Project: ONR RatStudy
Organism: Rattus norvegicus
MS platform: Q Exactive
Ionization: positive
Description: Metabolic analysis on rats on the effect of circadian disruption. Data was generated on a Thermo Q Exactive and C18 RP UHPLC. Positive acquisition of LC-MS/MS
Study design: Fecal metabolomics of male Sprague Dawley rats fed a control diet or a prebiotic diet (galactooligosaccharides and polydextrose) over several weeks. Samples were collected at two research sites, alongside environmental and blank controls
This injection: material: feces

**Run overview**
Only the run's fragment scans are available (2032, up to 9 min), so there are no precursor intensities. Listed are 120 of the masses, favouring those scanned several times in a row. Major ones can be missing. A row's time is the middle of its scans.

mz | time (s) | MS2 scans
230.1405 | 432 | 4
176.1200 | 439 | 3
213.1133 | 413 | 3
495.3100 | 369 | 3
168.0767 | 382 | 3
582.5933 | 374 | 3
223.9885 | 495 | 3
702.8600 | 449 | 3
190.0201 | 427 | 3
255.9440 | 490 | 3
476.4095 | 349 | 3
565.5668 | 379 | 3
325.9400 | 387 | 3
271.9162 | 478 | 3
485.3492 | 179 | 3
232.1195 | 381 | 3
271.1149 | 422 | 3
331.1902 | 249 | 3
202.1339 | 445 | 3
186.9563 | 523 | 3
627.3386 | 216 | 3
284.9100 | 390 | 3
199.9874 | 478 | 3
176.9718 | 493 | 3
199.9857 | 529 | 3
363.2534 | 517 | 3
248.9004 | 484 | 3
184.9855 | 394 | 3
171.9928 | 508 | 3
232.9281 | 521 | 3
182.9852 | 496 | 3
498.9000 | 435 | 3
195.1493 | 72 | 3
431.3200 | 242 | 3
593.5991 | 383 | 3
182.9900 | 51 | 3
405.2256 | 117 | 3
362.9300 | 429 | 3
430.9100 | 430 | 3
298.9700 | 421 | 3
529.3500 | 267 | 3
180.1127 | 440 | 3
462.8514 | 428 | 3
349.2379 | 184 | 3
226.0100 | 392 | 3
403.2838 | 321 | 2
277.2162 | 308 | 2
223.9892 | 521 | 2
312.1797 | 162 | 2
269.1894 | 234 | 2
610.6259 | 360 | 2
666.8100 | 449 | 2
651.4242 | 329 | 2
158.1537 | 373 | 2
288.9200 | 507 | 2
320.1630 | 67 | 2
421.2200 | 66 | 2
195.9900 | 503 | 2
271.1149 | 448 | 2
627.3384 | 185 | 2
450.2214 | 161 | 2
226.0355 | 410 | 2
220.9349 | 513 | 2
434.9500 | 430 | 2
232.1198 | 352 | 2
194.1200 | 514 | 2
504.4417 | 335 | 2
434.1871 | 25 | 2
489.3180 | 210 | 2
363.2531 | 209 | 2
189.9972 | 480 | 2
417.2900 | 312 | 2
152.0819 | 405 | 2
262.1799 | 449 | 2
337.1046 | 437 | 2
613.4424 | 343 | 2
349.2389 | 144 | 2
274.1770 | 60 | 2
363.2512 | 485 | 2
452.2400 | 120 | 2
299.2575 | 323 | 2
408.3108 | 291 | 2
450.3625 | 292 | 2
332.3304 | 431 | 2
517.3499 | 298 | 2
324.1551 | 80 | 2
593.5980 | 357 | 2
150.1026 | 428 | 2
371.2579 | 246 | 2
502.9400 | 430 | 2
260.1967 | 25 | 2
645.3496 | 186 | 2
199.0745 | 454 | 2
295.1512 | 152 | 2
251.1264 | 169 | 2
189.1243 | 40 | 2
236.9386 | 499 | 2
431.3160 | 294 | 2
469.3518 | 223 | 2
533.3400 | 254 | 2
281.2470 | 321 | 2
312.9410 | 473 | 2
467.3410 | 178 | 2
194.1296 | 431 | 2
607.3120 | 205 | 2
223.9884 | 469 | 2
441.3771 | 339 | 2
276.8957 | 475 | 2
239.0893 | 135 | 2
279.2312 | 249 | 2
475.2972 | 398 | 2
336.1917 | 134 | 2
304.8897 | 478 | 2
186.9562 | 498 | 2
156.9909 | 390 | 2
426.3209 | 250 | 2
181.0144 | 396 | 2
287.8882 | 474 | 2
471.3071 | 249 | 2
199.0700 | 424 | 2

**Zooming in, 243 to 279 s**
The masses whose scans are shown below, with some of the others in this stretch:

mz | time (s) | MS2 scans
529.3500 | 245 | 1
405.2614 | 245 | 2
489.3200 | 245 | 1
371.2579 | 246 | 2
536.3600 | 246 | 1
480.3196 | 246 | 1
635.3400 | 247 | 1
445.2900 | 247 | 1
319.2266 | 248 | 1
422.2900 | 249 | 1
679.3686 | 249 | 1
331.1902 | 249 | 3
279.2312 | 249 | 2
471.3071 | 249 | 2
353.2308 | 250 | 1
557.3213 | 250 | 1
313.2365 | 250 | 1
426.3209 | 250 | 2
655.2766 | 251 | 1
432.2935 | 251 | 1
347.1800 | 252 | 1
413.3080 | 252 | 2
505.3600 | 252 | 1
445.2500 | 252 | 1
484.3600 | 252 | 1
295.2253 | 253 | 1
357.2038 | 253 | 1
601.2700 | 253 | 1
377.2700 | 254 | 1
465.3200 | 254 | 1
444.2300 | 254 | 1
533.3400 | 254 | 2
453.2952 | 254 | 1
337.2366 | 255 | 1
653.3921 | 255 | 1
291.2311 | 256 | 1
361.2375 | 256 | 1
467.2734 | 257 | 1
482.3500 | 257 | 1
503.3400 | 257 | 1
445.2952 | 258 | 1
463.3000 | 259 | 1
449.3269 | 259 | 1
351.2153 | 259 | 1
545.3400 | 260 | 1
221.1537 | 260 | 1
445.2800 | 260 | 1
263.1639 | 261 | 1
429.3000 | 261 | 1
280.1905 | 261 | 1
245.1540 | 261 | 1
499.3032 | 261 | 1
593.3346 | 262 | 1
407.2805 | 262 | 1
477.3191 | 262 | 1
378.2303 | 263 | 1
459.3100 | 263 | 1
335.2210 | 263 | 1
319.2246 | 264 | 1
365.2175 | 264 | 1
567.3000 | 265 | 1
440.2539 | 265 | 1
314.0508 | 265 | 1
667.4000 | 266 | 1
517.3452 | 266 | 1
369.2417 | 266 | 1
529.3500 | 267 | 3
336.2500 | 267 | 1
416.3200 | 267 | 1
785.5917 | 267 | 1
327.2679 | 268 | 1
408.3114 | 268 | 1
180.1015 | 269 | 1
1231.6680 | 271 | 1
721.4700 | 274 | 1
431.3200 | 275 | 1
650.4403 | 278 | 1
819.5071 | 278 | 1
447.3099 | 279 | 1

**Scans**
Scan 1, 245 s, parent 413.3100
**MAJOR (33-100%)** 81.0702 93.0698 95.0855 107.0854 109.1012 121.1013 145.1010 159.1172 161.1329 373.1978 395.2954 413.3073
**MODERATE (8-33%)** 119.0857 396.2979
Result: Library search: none. No confident formula. Low-mass fragments fit 161.1329 C12H17+, 159.1172 C12H15+, 145.1010 C11H13+, 121.1013 C9H13+, 119.0857 C9H11+, 109.1012 C8H13+, 107.0854 C8H11+, 95.0855 C7H11+, 93.0698 C7H9+, 81.0702 C6H9+.

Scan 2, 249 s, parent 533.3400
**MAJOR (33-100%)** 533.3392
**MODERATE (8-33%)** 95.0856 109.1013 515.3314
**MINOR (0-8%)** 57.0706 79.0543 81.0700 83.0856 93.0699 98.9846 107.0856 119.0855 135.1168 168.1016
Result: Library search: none. Ranked ion formulas (unconfirmed): C26H49N2O9+, score 0.18. Losses from the precursor: H2O to 515.3314. Low-mass fragments fit 135.1168 C10H15+, 119.0855 C9H11+, 109.1013 C8H13+, 107.0856 C8H11+, 95.0856 C7H11+, 93.0699 C7H9+, 83.0856 C6H11+, 81.0700 C6H9+, 79.0543 C6H7+, 57.0706 C4H9+.

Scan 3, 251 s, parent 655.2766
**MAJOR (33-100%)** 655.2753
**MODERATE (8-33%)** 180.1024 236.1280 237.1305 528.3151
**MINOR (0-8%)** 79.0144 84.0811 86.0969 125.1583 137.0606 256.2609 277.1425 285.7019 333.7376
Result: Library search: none. No confident formula. Low-mass fragments fit 137.0606 C8H9O2+, 86.0969 C5H12N+, 84.0811 C5H10N+. Commonly read as 86.0969 (leucine or isoleucine immonium), 84.0811 (lysine or pipecolate immonium), though other structures fit.

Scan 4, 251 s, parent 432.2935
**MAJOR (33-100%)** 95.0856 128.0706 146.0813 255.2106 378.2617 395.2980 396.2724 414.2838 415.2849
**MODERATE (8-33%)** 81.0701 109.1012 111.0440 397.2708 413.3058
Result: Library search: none. Ranked ion formulas (unconfirmed): C22H42NO7+, score 0.61. If right, neutral C22H41NO7, [M+H]+. If C22H42NO7+: assigned ions: 414.2838 C22H40NO6+, 396.2724 C22H38NO5+, 255.2106 C19H27+, 146.0813 C6H12NO3+, 128.0706 C6H10NO2+, 111.0440 C6H7O2+, 109.1012 C8H13+, 95.0856 C7H11+, 81.0701 C6H9+. Losses from the precursor: H2O to 414.2838, 2 H2O to 396.2724, 3 H2O to 378.2617.

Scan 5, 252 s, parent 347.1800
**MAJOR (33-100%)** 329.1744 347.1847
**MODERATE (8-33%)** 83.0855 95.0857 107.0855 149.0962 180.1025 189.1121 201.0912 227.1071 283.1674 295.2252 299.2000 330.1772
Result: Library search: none. No confident formula. Low-mass fragments fit 107.0855 C8H11+, 95.0857 C7H11+, 83.0855 C6H11+.

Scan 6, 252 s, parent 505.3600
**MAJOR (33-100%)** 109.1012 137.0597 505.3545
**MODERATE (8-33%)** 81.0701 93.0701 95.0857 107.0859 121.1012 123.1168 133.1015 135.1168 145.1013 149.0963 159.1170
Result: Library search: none. Ranked ion formulas (unconfirmed): C24H49N4O7+, score 0.10. Low-mass fragments fit 159.1170 C12H15+, 145.1013 C11H13+, 135.1168 C10H15+, 133.1015 C10H13+, 123.1168 C9H15+, 121.1012 C9H13+, 109.1012 C8H13+, 107.0859 C8H11+, 95.0857 C7H11+, 93.0701 C7H9+, 81.0701 C6H9+.

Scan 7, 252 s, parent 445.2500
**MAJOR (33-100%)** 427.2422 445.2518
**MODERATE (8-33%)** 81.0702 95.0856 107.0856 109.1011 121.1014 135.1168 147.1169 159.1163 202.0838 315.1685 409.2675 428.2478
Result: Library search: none. No confident formula. Low-mass fragments fit 159.1163 C12H15+, 147.1169 C11H15+, 135.1168 C10H15+, 121.1014 C9H13+, 109.1011 C8H13+, 107.0856 C8H11+, 95.0856 C7H11+, 81.0702 C6H9+.

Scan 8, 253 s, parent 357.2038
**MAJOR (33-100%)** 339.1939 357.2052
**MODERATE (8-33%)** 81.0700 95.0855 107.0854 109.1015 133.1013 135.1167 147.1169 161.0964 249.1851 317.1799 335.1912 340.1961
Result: C20H30NaO4+; most likely C20H30O4 as [M+Na]+. No structure assigned. (p = 0.88).
Peaks:
- 81.0700 C6H9+
- 95.0855 C7H11+
- 107.0854 C8H11+
- 109.1015 C8H13+
- 133.1013 C10H13+
- 135.1167 C10H15+
- 147.1169 C11H15+
- 161.0964 C11H13O+ loss of C9H17NaO3
- 249.1851 C16H25O2+ loss of C4H5NaO2
- 339.1939 C20H28NaO3+ loss of H2O
- 357.2052 C20H30NaO4+ precursor

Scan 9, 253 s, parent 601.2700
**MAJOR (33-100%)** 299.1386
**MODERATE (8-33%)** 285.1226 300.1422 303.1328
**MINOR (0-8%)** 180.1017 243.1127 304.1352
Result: Ion formula C33H37N4O7+; adduct and structure open. (p = 0.95). Class: Tetrapyrroles and derivatives.
Peaks:
- 285.1226 C16H17N2O3+
- 299.1386 C17H19N2O3+
- 303.1328 C16H19N2O4+

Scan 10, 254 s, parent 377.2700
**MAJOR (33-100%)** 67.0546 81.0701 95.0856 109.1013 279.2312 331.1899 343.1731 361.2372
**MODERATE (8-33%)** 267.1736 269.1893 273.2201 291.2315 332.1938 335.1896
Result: Ion formula probably C23H37O4+. This ion alone may not settle the call. (p = 0.74).
Peaks:
- 67.0546 C5H7+
- 81.0701 C6H9+
- 95.0856 C7H11+
- 109.1013 C8H13+
- 273.2201 C19H29O+ loss of C4H8O3
- 279.2312 C18H31O2+ loss of C5H6O2
- 291.2315 C19H31O2+ loss of C4H6O2
- 361.2372 C22H33O4+ loss of CH4

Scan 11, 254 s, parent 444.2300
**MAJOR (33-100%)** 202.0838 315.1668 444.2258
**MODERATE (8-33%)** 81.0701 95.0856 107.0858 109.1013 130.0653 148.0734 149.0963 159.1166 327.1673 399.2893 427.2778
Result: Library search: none. No confident formula. Low-mass fragments fit 159.1166 C12H15+, 130.0653 C9H8N+, 109.1013 C8H13+, 107.0858 C8H11+, 95.0856 C7H11+, 81.0701 C6H9+.

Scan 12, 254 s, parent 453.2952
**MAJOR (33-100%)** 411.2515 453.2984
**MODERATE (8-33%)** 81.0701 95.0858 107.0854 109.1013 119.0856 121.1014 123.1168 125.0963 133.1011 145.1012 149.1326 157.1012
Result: Ion formula probably C27H42NaO4+. This ion alone may not settle the call. (p = 0.63).
Peaks:
- 81.0701 C6H9+
- 95.0858 C7H11+
- 107.0854 C8H11+
- 109.1013 C8H13+
- 119.0856 C9H11+
- 121.1014 C9H13+
- 123.1168 C9H15+
- 125.0963 C8H13O+
- 133.1011 C10H13+
- 145.1012 C11H13+
- 149.1326 C11H17+
- 157.1012 C12H13+
- 411.2515 C24H36NaO4+ loss of C3H6
- 453.2984 C27H42NaO4+ precursor

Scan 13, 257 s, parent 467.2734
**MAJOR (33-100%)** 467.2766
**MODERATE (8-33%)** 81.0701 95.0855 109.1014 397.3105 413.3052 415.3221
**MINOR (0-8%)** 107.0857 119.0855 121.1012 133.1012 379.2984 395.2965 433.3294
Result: Ion formula probably C27H40NaO5+. This ion alone may not settle the call. (p = 0.70).
Peaks:
- 81.0701 C6H9+
- 95.0855 C7H11+
- 107.0857 C8H11+
- 109.1014 C8H13+
- 119.0855 C9H11+
- 121.1012 C9H13+
- 133.1012 C10H13+
- 467.2766 C27H40NaO5+ precursor

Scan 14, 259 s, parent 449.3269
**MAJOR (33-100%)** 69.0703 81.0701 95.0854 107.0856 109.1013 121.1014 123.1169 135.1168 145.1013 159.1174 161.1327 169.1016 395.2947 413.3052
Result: Ion formula C27H45O5+; adduct and structure open. (p = 1.00). Class: Steroids and steroid derivatives.
Peaks:
- 69.0703 C5H9+
- 81.0701 C6H9+
- 95.0854 C7H11+
- 107.0856 C8H11+
- 109.1013 C8H13+
- 121.1014 C9H13+
- 123.1169 C9H15+
- 135.1168 C10H15+
- 145.1013 C11H13+
- 159.1174 C12H15+
- 161.1327 C12H17+
- 169.1016 C13H13+
- 395.2947 C27H39O2+ loss of 3 H2O
- 413.3052 C27H41O3+ loss of 2 H2O
Chance of each structure for C27H44O5 [M+H]+:
- 0.10 22-Deoxyecdysone, CC(CCCC(C)(C)O)C1CCC2(O)C3=CC(=O)C4CC(O)C(O)CC4(C)C3CCC12C
- 0.90 none of these

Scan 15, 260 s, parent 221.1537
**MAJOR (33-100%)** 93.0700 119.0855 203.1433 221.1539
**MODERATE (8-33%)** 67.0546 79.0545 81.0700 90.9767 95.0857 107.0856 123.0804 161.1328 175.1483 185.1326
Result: Ion formula C14H21O2+; adduct and structure open. (p = 1.00).
Peaks:
- 67.0546 C5H7+ loss of C9H14O2
- 79.0545 C6H7+ loss of C8H14O2
- 81.0700 C6H9+ loss of C8H12O2
- 93.0700 C7H9+ loss of C7H12O2
- 95.0857 C7H11+ loss of C7H10O2
- 107.0856 C8H11+ loss of C6H10O2
- 119.0855 C9H11+ loss of C5H10O2
- 123.0804 C8H11O+ loss of C6H10O
- 161.1328 C12H17+ loss of C2H4O2
- 175.1483 C13H19+ loss of CH2O2
- 185.1326 C14H17+ loss of 2 H2O
- 203.1433 C14H19O+ loss of H2O
- 221.1539 C14H21O2+ precursor

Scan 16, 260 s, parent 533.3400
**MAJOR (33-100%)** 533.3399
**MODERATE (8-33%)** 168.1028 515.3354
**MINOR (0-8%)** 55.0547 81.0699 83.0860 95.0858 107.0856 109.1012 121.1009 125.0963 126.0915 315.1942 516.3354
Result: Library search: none. No confident formula. Low-mass fragments fit 121.1009 C9H13+, 109.1012 C8H13+, 107.0856 C8H11+, 95.0858 C7H11+, 83.0860 C6H11+, 81.0699 C6H9+, 55.0547 C4H7+.

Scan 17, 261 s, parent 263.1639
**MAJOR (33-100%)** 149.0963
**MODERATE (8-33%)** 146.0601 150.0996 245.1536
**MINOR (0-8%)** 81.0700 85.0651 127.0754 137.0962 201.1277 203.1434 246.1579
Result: Ion formula C16H23O3+; adduct and structure open. (p = 1.00).
Peaks:
- 127.0754 C7H11O2+ loss of C9H12O
- 137.0962 C9H13O+ loss of C7H10O2
- 149.0963 C10H13O+ loss of C6H10O2
- 201.1277 C14H17O+ loss of C2H6O2
- 245.1536 C16H21O2+ loss of H2O

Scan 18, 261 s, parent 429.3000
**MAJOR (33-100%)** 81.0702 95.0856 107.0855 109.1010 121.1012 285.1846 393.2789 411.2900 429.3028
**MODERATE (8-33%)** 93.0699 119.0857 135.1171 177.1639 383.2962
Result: Ion formula C27H41O4+; adduct and structure open. (p = 0.99).
Peaks:
- 81.0702 C6H9+
- 93.0699 C7H9+
- 95.0856 C7H11+
- 107.0855 C8H11+
- 109.1010 C8H13+
- 119.0857 C9H11+
- 121.1012 C9H13+
- 135.1171 C10H15+
- 177.1639 C13H21+
- 285.1846 C19H25O2+ loss of C8H16O2
- 383.2962 C26H39O2+ loss of CH2O2
- 393.2789 C27H37O2+ loss of 2 H2O
- 411.2900 C27H39O3+ loss of H2O
- 429.3028 C27H41O4+ precursor

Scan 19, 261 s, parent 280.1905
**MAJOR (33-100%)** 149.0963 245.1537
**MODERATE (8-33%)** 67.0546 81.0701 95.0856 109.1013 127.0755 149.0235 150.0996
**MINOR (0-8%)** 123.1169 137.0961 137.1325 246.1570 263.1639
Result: Ion formula C16H26NO3+; adduct and structure open. (p = 1.00).
Peaks:
- 67.0546 C5H7+
- 81.0701 C6H9+ loss of C10H17NO3
- 95.0856 C7H11+ loss of C9H15NO3
- 109.1013 C8H13+ loss of C8H13NO3
- 123.1169 C9H15+ loss of C7H11NO3
- 127.0755 C7H11O2+ loss of C9H15NO
- 137.0961 C9H13O+ loss of C7H13NO2
- 149.0235 C8H5O3+
- 149.0963 C10H13O+ loss of C6H13NO2
- 245.1537 C16H21O2+ loss of H2O + NH3
- 263.1639 C16H23O3+ loss of NH3

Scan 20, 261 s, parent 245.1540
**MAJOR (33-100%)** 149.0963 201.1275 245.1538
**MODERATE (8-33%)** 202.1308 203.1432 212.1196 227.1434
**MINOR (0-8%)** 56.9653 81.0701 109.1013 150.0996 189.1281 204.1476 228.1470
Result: Ion formula C16H21O2+; adduct and structure open. (p = 1.00). Class: Benzopyrans.
Peaks:
- 81.0701 C6H9+ loss of C10H12O2
- 109.1013 C8H13+ loss of C8H8O2
- 149.0963 C10H13O+ loss of C6H8O
- 189.1281 C13H17O+ loss of C3H4O
- 201.1275 C14H17O+ loss of C2H4O
- 203.1432 C14H19O+ loss of C2H2O
- 212.1196 C15H16O+•
- 227.1434 C16H19O+ loss of H2O
- 245.1538 C16H21O2+ precursor

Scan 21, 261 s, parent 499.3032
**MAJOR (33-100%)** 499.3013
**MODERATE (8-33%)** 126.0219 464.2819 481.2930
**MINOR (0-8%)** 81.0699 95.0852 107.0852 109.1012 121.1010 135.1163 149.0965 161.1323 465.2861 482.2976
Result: C28H44NaO6+; most likely C28H44O6 as [M+Na]+. No structure assigned. (p = 0.91).
Peaks:
- 81.0699 C6H9+
- 95.0852 C7H11+
- 107.0852 C8H11+
- 109.1012 C8H13+
- 121.1010 C9H13+
- 135.1163 C10H15+
- 149.0965 C10H13O+
- 161.1323 C12H17+
- 481.2930 C28H42NaO5+ loss of H2O
- 499.3013 C28H44NaO6+ precursor

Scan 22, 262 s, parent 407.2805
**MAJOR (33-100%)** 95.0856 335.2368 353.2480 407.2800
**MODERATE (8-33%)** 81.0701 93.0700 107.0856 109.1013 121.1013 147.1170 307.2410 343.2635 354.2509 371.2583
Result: C24H39O5+; most likely C24H38O5 as [M+H]+. No structure assigned. (p = 0.94). Class: Steroids and steroid derivatives.
Peaks:
- 81.0701 C6H9+
- 93.0700 C7H9+
- 95.0856 C7H11+
- 107.0856 C8H11+
- 109.1013 C8H13+
- 121.1013 C9H13+
- 147.1170 C11H15+
- 307.2410 C23H31+
- 335.2368 C24H31O+
- 343.2635 C23H35O2+ loss of CH2O2 + H2O
- 353.2480 C24H33O2+ loss of 3 H2O
- 371.2583 C24H35O3+ loss of 2 H2O
- 407.2800 C24H39O5+ precursor
Chance of each structure for C24H38O5 [M+H]+:
- 0.14 CC(CCC(=O)O)C1CCC2C3C(=O)C(O)C4CC(O)CCC4(C)C3CCC12C
- 0.06 3alpha,12beta-Dihydroxy-11-oxo-5beta-cholan-24-oic Acid, CC(CCC(=O)O)C1CCC2C3CCC4CC(O)CCC4(C)C3C(=O)C(O)C12C
- 0.04 7-Ketodeoxycholic acid, CC(CCC(=O)O)C1CCC2C3C(=O)CC4CC(O)CCC4(C)C3CC(O)C12C
- 0.04 CC(CCC(=O)O)C1CCC2C3CCC4CC(O)CCC4(C)C3CC(=O)OC12C
- 0.72 none of these

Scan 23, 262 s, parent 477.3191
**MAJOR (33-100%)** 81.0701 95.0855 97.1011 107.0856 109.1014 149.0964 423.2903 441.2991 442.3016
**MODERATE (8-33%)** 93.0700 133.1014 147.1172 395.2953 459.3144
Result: Elutes with scan 21, and together they fit one molecule, C28H44O6, as [M+Na]+ there and [M+H]+ here. That would make the ion C28H45O6+.
Peaks:
- 81.0701 C6H9+
- 93.0700 C7H9+
- 95.0855 C7H11+
- 97.1011 C7H13+
- 107.0856 C8H11+
- 109.1014 C8H13+
- 133.1014 C10H13+
- 147.1172 C11H15+
- 149.0964 C10H13O+
- 395.2953 C27H39O2+
- 423.2903 C28H39O3+ loss of 3 H2O
- 441.2991 C28H41O4+ loss of 2 H2O

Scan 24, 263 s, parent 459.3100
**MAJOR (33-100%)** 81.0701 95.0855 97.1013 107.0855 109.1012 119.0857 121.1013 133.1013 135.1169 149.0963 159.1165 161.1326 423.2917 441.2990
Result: Ion formula probably C28H43O5+. (p = 0.85).
Peaks:
- 81.0701 C6H9+
- 95.0855 C7H11+
- 97.1013 C7H13+
- 107.0855 C8H11+
- 109.1012 C8H13+
- 119.0857 C9H11+
- 121.1013 C9H13+
- 133.1013 C10H13+
- 135.1169 C10H15+
- 149.0963 C10H13O+
- 159.1165 C12H15+
- 161.1326 C12H17+
- 423.2917 C28H39O3+ loss of 2 H2O
- 441.2990 C28H41O4+ loss of H2O

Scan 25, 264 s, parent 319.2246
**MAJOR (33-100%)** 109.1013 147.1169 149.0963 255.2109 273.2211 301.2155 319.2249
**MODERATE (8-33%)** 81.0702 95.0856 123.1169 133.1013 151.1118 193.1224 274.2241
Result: Ion formula C20H31O3+; adduct and structure open. (p = 1.00). Class: Prenol lipids.
Peaks:
- 81.0702 C6H9+
- 95.0856 C7H11+
- 109.1013 C8H13+
- 123.1169 C9H15+ loss of C11H16O3
- 133.1013 C10H13+ loss of C10H18O3
- 147.1169 C11H15+ loss of C9H16O3
- 149.0963 C10H13O+ loss of C10H18O2
- 151.1118 C10H15O+ loss of C10H16O2
- 193.1224 C12H17O2+ loss of C8H14O
- 255.2109 C19H27+ loss of CH2O2 + H2O
- 273.2211 C19H29O+ loss of CH2O2
- 301.2155 C20H29O2+ loss of H2O
- 319.2249 C20H31O3+ precursor

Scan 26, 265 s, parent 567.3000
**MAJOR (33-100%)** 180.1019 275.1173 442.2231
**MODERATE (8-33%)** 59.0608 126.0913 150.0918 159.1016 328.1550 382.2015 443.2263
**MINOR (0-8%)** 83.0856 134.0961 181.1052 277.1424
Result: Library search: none. No confident formula. Low-mass fragments fit 150.0918 C9H12NO+, 134.0961 C9H12N+, 83.0856 C6H11+, 59.0608 C2H7N2+.

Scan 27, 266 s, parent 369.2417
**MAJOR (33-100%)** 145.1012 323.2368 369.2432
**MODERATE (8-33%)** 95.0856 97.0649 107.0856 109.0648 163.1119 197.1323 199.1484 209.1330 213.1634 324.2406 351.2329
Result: Ion formula C24H33O3+; adduct and structure open. (p = 1.00). Class: Steroids and steroid derivatives.
Peaks:
- 95.0856 C7H11+
- 97.0649 C6H9O+
- 107.0856 C8H11+
- 109.0648 C7H9O+
- 145.1012 C11H13+
- 163.1119 C11H15O+
- 197.1323 C15H17+ loss of C9H16O3
- 199.1484 C15H19+ loss of C9H14O3
- 209.1330 C16H17+ loss of C8H16O3
- 213.1634 C16H21+ loss of C8H12O3
- 323.2368 C23H31O+ loss of CH2O2
- 351.2329 C24H31O2+ loss of H2O
- 369.2432 C24H33O3+ precursor

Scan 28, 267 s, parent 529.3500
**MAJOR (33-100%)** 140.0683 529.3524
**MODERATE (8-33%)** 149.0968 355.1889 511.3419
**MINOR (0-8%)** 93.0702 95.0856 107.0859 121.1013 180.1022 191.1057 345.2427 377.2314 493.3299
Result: C30H50NaO6+; most likely C30H50O6 as [M+Na]+. No structure assigned.

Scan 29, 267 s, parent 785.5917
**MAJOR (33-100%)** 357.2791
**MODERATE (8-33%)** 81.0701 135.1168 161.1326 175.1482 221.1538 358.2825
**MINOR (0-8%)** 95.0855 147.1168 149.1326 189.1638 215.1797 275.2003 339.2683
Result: Ion formula C48H81O8+; adduct and structure open. (p = 1.00). Class: Steroids and steroid derivatives.
Peaks:
- 81.0701 C6H9+
- 95.0855 C7H11+
- 135.1168 C10H15+
- 147.1168 C11H15+
- 149.1326 C11H17+
- 161.1326 C12H17+
- 175.1482 C13H19+
- 189.1638 C14H21+
- 215.1797 C16H23+
- 221.1538 C14H21O2+
- 275.2003 C18H27O2+
- 339.2683 C24H35O+
- 357.2791 C24H37O2+

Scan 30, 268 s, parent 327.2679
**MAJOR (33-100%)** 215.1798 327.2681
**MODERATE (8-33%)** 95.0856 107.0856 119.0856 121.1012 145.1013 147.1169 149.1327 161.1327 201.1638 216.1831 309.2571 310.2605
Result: Ion formula C23H35O+; adduct and structure open. (p = 0.96). Class: Steroids and steroid derivatives.
Peaks:
- 95.0856 C7H11+
- 107.0856 C8H11+
- 119.0856 C9H11+
- 121.1012 C9H13+
- 145.1013 C11H13+ loss of C12H22O
- 147.1169 C11H15+ loss of C12H20O
- 149.1327 C11H17+ loss of C12H18O
- 161.1327 C12H17+ loss of C11H18O
- 201.1638 C15H21+ loss of C8H14O
- 215.1798 C16H23+ loss of C7H12O
- 309.2571 C23H33+ loss of H2O
- 327.2681 C23H35O+ precursor

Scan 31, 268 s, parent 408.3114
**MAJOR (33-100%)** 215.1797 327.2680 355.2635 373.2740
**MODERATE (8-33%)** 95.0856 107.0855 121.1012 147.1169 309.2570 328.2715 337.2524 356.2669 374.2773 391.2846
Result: [M+NH4]+ of C24H38O4; best candidate, uncertain: 12-Ketolithocholic acid, CC(CCC(=O)O)C1CCC2C3CCC4CC(O)CCC4(C)C3CC(=O)C12C. (p = 0.55). Class: Steroids and steroid derivatives.
Peaks:
- 95.0856 C7H11+
- 107.0855 C8H11+
- 121.1012 C9H13+
- 147.1169 C11H15+
- 215.1797 C16H23+ loss of C8H19NO4
- 309.2570 C23H33+
- 327.2680 C23H35O+
- 337.2524 C24H33O+
- 355.2635 C24H35O2+ loss of 2 H2O + NH3
- 373.2740 C24H37O3+ loss of H2O + NH3
- 391.2846 C24H39O4+ loss of NH3
Chance of each structure for C24H38O4 [M+NH4]+:
- 0.55 12-Ketolithocholic acid, CC(CCC(=O)O)C1CCC2C3CCC4CC(O)CCC4(C)C3CC(=O)C12C
- 0.07 7beta-Hydroxy-12-oxo-5beta-cholan-24-oic Acid, CC(CCC(=O)O)C1CCC2C3C(O)CC4CCCCC4(C)C3CC(=O)C12C
- 0.06 3a,7k-chenodeoxy-cholic-acid, CC(CCC(=O)O)C1CCC2C3C(=O)CC4CC(O)CCC4(C)C3CCC12C
- 0.32 none of these

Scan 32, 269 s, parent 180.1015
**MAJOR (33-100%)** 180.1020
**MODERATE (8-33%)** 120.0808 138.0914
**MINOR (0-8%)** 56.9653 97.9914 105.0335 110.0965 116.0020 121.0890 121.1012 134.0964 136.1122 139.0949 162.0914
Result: Ion formula C10H14NO2+; adduct and structure open. (p = 0.99).
Peaks:
- 105.0335 C7H5O+ loss of C3H9NO
- 110.0965 C7H12N+ loss of C3H2O2
- 120.0808 C8H10N+ loss of C2H4O2
- 121.0890 C8H11N+•
- 121.1012 C9H13+ loss of CHNO2
- 134.0964 C9H12N+ loss of CH2O2
- 136.1122 C9H14N+ loss of CO2
- 138.0914 C8H12NO+ loss of C2H2O
- 162.0914 C10H12NO+ loss of H2O
- 180.1020 C10H14NO2+ precursor

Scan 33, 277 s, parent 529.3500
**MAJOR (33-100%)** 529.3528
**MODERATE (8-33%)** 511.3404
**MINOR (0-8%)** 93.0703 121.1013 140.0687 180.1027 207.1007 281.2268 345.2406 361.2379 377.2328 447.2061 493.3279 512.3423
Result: Ion formula probably C30H50NaO6+. (p = 0.79).
Peaks:
- 93.0703 C7H9+
- 121.1013 C9H13+
- 207.1007 C12H15O3+
- 281.2268 C21H29+
- 361.2379 C22H33O4+ loss of C8H17NaO2
- 377.2328 C22H33O5+ loss of C8H17NaO
- 511.3404 C30H48NaO5+ loss of H2O
- 529.3528 C30H50NaO6+ precursor

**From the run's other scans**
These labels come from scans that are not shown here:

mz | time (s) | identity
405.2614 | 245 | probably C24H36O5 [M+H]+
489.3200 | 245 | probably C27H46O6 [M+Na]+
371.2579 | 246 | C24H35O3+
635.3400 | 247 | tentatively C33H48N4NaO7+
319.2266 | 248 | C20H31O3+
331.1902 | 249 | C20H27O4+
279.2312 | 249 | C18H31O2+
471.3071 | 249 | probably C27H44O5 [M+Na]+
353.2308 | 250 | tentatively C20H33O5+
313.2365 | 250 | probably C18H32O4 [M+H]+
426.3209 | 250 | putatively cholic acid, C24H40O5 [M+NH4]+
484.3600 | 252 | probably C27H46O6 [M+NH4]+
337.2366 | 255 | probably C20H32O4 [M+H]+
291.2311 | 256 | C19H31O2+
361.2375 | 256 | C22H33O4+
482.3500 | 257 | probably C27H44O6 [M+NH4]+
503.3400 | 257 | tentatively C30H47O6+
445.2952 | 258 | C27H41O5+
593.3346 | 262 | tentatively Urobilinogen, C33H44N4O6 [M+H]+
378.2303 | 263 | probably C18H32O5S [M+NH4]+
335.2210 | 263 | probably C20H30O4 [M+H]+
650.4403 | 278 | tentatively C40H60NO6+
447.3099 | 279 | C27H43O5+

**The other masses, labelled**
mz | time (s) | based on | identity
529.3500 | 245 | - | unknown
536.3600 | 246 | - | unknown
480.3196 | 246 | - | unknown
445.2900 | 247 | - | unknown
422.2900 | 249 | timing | probably [M+NH4]+ of the molecule that gives 405.2614 (C24H36O5)
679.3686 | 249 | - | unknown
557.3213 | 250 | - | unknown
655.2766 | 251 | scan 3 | unknown
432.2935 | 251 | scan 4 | unknown
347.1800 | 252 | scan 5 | unknown
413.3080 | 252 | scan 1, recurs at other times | unknown (perhaps background, or a peak's tail)
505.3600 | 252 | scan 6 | unknown
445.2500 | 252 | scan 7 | unknown
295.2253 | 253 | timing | probably [M+H-H2O]+ of the molecule that gives 313.2365 (C18H32O4)
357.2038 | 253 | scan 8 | probably C20H30O4 [M+Na]+
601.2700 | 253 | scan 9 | C33H37N4O7+
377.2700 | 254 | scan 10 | tentatively C23H37O4+
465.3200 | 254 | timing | probably [M+H]+ of the molecule that gives 482.3500 (C27H44O6)
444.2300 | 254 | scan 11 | unknown
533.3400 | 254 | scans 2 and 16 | unknown
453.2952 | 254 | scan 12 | tentatively C27H42NaO4+
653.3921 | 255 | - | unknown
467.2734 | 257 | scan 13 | tentatively C27H40NaO5+
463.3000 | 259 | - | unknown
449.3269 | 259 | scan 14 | C27H45O5+
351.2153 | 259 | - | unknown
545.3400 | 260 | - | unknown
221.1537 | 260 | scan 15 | C14H21O2+
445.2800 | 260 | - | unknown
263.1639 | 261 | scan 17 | C16H23O3+
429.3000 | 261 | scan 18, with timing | probably [M+H-2H2O]+ of the molecule that gives 482.3500 (C27H44O6)
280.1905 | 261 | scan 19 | C16H26NO3+
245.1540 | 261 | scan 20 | C16H21O2+
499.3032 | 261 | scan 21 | probably C28H44O6 [M+Na]+
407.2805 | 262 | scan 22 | probably C24H38O5 [M+H]+
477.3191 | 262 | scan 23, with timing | probably [M+H]+ of the molecule that gives 499.3032 (C28H44O6)
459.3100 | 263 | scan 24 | tentatively C28H43O5+
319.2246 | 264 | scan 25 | C20H31O3+
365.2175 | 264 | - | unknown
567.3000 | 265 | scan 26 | unknown
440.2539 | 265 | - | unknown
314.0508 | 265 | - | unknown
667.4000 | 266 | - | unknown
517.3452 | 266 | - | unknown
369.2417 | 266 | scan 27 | C24H33O3+
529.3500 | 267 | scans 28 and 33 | probably C30H50O6 [M+Na]+
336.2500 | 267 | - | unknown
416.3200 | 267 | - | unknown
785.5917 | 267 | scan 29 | C48H81O8+
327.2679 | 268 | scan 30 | C23H35O+
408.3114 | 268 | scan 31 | tentatively 12-Ketolithocholic acid, C24H38O4 [M+NH4]+
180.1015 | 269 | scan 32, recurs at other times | C10H14NO2+ (perhaps background, or a peak's tail)
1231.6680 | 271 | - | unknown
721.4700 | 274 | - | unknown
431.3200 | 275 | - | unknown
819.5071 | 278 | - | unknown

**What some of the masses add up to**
- At 245 s, 2 masses probably come from one molecule, C24H36O5: 405.2614 [M+H]+ and 422.2900 [M+NH4]+.
- At 250 s, 2 masses probably come from one molecule, C18H32O4: 313.2365 [M+H]+ and 295.2253 [M+H-H2O]+.
- At 257 s, 3 masses probably come from one molecule, C27H44O6: 482.3500 [M+NH4]+, 465.3200 [M+H]+ and 429.3000 [M+H-2H2O]+.
- At 261 s, 2 masses probably come from one molecule, C28H44O6: 499.3032 [M+Na]+ and 477.3191 [M+H]+.